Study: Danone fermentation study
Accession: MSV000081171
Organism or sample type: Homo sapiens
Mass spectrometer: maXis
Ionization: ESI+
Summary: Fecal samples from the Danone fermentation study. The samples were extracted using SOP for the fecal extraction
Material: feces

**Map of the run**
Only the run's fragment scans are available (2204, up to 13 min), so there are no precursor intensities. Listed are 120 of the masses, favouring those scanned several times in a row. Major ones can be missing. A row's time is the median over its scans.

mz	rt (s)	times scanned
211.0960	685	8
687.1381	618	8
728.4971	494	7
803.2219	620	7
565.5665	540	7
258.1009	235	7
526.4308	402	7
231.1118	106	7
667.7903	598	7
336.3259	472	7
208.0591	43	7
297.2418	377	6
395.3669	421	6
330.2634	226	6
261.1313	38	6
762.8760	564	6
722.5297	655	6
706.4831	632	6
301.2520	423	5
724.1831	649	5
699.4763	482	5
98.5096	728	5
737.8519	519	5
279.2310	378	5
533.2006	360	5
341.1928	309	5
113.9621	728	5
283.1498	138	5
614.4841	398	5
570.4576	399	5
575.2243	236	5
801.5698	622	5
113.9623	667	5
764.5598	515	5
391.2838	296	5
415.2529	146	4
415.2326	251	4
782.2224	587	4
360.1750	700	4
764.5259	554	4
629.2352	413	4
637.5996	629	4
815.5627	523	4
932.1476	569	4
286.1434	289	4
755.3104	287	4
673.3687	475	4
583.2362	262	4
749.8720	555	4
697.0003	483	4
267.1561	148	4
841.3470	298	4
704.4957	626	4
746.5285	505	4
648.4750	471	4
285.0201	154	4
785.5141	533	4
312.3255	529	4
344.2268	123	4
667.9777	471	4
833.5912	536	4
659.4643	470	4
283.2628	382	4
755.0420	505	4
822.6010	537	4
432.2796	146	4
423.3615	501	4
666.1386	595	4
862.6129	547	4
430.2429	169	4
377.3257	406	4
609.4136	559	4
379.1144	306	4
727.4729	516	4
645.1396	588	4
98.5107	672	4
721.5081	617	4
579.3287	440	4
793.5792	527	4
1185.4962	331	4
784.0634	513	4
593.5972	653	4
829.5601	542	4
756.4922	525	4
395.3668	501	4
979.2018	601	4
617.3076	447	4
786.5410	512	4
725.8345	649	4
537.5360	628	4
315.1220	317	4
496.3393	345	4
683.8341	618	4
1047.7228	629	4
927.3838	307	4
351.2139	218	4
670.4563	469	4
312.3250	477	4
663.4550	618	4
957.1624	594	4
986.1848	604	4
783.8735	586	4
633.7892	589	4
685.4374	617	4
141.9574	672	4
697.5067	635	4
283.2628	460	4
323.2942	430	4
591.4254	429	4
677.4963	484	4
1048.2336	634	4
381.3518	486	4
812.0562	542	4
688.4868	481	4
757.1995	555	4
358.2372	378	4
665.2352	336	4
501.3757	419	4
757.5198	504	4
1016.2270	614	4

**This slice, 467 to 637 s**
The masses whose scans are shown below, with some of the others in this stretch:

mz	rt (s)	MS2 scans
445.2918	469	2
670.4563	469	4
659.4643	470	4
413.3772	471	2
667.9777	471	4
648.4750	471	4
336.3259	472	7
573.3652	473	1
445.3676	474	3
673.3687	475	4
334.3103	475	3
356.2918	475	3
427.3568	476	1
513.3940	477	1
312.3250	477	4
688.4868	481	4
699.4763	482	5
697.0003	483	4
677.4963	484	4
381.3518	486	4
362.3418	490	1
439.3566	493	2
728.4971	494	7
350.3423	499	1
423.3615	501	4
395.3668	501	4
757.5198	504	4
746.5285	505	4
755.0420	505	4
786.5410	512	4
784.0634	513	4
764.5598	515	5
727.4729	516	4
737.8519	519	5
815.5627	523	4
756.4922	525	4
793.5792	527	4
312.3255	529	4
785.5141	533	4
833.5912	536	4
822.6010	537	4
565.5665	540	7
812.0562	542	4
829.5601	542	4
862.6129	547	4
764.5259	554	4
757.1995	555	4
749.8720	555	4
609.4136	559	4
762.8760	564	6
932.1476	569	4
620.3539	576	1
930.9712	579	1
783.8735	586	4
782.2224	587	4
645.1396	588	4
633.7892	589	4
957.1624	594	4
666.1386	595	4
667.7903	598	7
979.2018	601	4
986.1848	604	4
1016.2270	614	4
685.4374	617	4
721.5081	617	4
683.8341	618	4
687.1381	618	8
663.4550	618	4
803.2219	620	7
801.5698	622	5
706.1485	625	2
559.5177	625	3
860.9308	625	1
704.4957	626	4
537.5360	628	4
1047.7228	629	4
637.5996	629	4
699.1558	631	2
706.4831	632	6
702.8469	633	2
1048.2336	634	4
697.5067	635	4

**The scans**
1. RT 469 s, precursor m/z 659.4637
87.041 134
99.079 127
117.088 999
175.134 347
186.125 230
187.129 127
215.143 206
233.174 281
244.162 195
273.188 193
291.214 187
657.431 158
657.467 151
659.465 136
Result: No formula scored well. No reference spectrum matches.

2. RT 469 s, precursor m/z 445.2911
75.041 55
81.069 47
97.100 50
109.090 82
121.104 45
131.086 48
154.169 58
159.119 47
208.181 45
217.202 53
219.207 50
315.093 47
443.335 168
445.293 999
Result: Low-mass fragments fit 97.100 C7H13+, 81.069 C6H9+. No formula scored well. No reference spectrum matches.

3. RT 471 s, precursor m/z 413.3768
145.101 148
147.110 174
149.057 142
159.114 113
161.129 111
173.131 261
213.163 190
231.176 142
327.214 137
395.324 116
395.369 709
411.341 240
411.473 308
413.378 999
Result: Low-mass fragments fit 173.131 C13H17+. No formula scored well. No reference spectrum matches.

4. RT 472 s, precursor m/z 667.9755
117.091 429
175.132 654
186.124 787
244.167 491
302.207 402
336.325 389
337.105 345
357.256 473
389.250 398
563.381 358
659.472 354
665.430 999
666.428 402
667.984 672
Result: Low-mass fragments fit 117.091 C6H13O2+. No formula scored well. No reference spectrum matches.

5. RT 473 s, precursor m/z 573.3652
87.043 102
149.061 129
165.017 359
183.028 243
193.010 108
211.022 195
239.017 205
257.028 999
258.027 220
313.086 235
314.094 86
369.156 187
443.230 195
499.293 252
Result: Likely formula C30H52O10 ([M+H]+, ion C30H53O10+). Estimated probability 0.72.
Fragment ions:
  m/z 87.043 C4H7O2+
  m/z 165.017 C8H5O4+
  m/z 183.028 C8H7O5+
  m/z 211.022 C9H7O6+
  m/z 239.017 C10H7O7+
  m/z 257.028 C10H9O8+

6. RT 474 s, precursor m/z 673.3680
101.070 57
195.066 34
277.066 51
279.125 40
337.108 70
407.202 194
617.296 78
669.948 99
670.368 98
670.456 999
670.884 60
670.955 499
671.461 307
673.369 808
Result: Tentative composition C39H54NaO8+. This ion alone may not settle the call. Some main peaks are unassigned, so the spectrum may be mixed.

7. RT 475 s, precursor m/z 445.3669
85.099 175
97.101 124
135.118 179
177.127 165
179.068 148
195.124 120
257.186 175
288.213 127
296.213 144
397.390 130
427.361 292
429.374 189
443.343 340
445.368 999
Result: No formula scored well. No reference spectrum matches.

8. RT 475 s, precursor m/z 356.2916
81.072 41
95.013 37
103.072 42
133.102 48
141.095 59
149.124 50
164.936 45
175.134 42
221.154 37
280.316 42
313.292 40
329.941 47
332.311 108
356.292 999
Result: Low-mass fragments fit 95.013 C5H3O2+. No formula scored well. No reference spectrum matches.

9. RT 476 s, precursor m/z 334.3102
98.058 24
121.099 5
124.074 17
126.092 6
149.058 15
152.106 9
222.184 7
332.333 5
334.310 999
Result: Tentative composition C22H40NO+.

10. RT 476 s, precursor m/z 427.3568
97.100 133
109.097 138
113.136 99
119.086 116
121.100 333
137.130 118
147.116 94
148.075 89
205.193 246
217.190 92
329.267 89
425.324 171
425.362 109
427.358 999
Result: Low-mass fragments fit 147.116 C11H15+, 121.100 C9H13+, 97.100 C7H13+. No formula scored well. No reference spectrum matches.

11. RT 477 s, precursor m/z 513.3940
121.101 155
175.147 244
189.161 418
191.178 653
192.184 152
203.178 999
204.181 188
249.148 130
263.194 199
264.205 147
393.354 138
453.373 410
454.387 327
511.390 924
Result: Low-mass fragments fit 121.101 C9H13+. No formula scored well. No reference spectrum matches.

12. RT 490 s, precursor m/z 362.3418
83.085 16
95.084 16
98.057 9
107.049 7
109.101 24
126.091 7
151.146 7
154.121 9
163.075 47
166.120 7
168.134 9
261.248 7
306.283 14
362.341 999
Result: Ion formula C24H44NO+; adduct and structure open. A better scan would help confirm this.

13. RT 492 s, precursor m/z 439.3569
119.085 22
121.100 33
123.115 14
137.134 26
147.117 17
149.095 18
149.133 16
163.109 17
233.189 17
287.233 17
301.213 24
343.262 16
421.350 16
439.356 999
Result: Ion formula C30H47O2+; adduct and structure open. Estimated probability 0.96.
Fragment ions:
  m/z 119.085 C9H11+
  m/z 121.100 C9H13+
  m/z 123.115 C9H15+
  m/z 149.095 C10H13O+
  m/z 233.189 C16H25O+
  m/z 301.213 C20H29O2+ (loss of C10H18)
  m/z 343.262 C23H35O2+ (loss of C7H12)
  m/z 439.356 precursor

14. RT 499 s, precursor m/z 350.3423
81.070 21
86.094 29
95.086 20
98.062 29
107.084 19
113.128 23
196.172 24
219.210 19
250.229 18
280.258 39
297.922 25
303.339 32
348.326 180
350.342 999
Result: Low-mass fragments fit 107.084 C8H11+, 81.070 C6H9+. No formula scored well. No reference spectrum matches.

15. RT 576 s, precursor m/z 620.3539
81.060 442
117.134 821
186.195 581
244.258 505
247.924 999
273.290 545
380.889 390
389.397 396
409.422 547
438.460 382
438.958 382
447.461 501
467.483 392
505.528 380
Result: No formula scored well. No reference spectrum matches.

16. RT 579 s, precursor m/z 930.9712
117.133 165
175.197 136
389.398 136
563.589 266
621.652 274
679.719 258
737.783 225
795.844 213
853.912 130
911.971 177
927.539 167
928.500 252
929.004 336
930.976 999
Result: No formula scored well. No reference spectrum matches.

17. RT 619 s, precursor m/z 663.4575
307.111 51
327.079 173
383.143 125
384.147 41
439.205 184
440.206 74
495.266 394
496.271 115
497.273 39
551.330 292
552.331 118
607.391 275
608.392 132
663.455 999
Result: Mass differences fit C4H8 to 607.391. Formula candidates: C37H63N2O8+, score 0.11. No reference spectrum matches.

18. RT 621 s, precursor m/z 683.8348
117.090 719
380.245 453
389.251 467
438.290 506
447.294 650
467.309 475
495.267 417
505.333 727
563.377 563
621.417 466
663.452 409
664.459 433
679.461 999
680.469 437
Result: Low-mass fragments fit 117.090 C6H13O2+. No formula scored well. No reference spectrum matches.

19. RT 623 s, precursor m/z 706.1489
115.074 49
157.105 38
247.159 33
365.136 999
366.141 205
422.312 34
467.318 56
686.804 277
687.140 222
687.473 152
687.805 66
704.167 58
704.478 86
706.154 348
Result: No formula scored well. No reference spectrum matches.

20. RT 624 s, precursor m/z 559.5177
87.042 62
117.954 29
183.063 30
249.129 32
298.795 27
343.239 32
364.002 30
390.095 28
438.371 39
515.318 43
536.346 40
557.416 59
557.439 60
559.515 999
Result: Ion formula C34H68N2NaO2+; adduct and structure open. This ion alone may not settle the call.

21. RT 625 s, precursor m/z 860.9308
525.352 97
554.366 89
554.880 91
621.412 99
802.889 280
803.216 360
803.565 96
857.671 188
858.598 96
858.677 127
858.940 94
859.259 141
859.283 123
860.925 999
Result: No formula scored well. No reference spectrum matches.

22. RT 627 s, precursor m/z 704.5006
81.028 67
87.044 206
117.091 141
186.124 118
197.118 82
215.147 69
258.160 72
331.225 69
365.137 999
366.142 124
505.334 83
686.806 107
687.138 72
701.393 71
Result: Low-mass fragments fit 117.091 C6H13O2+, 87.044 C4H7O2+. No formula scored well. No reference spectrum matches.

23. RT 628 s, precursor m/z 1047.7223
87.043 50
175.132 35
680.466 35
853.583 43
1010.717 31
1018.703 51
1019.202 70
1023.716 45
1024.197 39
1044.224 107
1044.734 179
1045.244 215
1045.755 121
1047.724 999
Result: Low-mass fragments fit 87.043 C4H7O2+. No formula scored well. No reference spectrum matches.

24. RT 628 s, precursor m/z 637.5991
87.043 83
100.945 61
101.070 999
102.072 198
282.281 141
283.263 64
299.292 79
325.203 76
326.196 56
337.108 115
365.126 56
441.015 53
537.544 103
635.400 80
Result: Likely inorganic or metal-containing ion. A better scan would help confirm this. Estimated probability 0.78.

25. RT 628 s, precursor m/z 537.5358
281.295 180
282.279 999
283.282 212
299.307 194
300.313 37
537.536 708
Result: Formula candidates: C34H69N2O2+, score 0.24. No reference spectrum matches.

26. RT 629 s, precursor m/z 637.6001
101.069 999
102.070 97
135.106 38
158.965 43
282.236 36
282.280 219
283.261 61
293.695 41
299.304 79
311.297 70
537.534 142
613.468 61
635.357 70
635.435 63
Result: Likely inorganic or metal-containing ion. A better scan would help confirm this. Estimated probability 0.76.

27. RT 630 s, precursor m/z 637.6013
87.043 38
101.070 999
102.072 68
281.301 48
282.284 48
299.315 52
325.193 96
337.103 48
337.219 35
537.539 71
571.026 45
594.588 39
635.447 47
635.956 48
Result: Likely inorganic or metal-containing ion. A better scan would help confirm this. Estimated probability 0.68.

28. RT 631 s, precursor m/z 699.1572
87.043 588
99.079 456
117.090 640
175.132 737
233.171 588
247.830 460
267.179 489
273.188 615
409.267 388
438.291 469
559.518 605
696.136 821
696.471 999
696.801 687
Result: Low-mass fragments fit 117.090 C6H13O2+, 87.043 C4H7O2+. No formula scored well. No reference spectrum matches.

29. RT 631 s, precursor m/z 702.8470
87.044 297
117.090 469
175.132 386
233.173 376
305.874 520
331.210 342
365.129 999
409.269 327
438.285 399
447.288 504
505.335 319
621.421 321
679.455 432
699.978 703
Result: Low-mass fragments fit 117.090 C6H13O2+, 87.044 C4H7O2+. No formula scored well. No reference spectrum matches.

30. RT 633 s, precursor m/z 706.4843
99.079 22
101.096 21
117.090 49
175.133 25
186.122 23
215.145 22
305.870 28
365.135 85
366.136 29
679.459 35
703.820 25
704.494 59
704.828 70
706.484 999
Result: Low-mass fragments fit 101.096 C6H13O+. No formula scored well. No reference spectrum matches.

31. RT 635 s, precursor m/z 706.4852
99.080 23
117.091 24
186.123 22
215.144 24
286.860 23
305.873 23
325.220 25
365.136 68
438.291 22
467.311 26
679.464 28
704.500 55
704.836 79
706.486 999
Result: Low-mass fragments fit 117.091 C6H13O2+, 99.080 C6H11O+. No formula scored well. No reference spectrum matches.

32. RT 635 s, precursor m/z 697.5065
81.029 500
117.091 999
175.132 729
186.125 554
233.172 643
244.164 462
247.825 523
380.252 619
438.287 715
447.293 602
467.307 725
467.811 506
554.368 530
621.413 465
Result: Low-mass fragments fit 117.091 C6H13O2+. No formula scored well. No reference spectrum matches.

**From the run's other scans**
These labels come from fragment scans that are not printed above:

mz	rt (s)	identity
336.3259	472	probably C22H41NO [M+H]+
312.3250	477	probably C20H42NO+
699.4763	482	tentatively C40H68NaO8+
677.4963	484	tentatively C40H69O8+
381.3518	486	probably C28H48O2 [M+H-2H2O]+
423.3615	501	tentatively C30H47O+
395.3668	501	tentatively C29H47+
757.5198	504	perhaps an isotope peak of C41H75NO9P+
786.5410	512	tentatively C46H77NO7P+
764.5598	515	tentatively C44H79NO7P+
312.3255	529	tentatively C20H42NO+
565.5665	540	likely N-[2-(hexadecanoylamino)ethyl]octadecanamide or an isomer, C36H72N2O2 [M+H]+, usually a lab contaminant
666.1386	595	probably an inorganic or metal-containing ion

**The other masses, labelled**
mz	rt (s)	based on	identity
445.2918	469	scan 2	unlabelled
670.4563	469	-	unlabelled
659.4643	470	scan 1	unlabelled
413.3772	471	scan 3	unlabelled
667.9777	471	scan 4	unlabelled
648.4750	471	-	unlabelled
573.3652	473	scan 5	probably C30H52O10 [M+H]+
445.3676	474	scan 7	unlabelled
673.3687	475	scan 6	tentatively C39H54NaO8+ (the spectrum may be mixed)
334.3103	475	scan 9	tentatively C22H40NO+
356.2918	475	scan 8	unlabelled
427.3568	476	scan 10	unlabelled
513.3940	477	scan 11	unlabelled
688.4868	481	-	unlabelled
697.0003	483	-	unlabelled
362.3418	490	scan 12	probably C24H44NO+
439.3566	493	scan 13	C30H47O2+
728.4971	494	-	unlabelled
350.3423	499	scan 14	unlabelled
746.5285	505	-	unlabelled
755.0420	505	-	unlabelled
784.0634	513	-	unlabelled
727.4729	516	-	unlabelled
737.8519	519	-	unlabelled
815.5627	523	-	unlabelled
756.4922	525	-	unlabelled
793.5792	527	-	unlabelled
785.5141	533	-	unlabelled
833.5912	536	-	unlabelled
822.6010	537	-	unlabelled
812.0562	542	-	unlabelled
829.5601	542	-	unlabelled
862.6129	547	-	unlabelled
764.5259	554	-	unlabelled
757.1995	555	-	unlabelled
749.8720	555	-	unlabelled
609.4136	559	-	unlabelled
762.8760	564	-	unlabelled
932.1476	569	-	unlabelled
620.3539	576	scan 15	unlabelled
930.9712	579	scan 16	unlabelled
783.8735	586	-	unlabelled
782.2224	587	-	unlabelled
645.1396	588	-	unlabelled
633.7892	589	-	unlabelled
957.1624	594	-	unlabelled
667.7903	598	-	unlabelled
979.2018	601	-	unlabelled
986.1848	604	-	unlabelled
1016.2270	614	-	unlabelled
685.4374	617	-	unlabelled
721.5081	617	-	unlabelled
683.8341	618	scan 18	unlabelled
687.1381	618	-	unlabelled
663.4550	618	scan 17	unlabelled
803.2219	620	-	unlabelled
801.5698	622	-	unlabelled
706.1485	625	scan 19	unlabelled
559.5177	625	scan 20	probably C34H68N2NaO2+
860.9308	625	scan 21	unlabelled
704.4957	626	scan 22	unlabelled
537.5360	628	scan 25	unlabelled
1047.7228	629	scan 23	unlabelled
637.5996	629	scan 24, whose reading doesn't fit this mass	unlabelled
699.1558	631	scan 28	unlabelled
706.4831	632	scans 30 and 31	unlabelled
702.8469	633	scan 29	unlabelled
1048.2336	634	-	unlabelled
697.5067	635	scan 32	unlabelled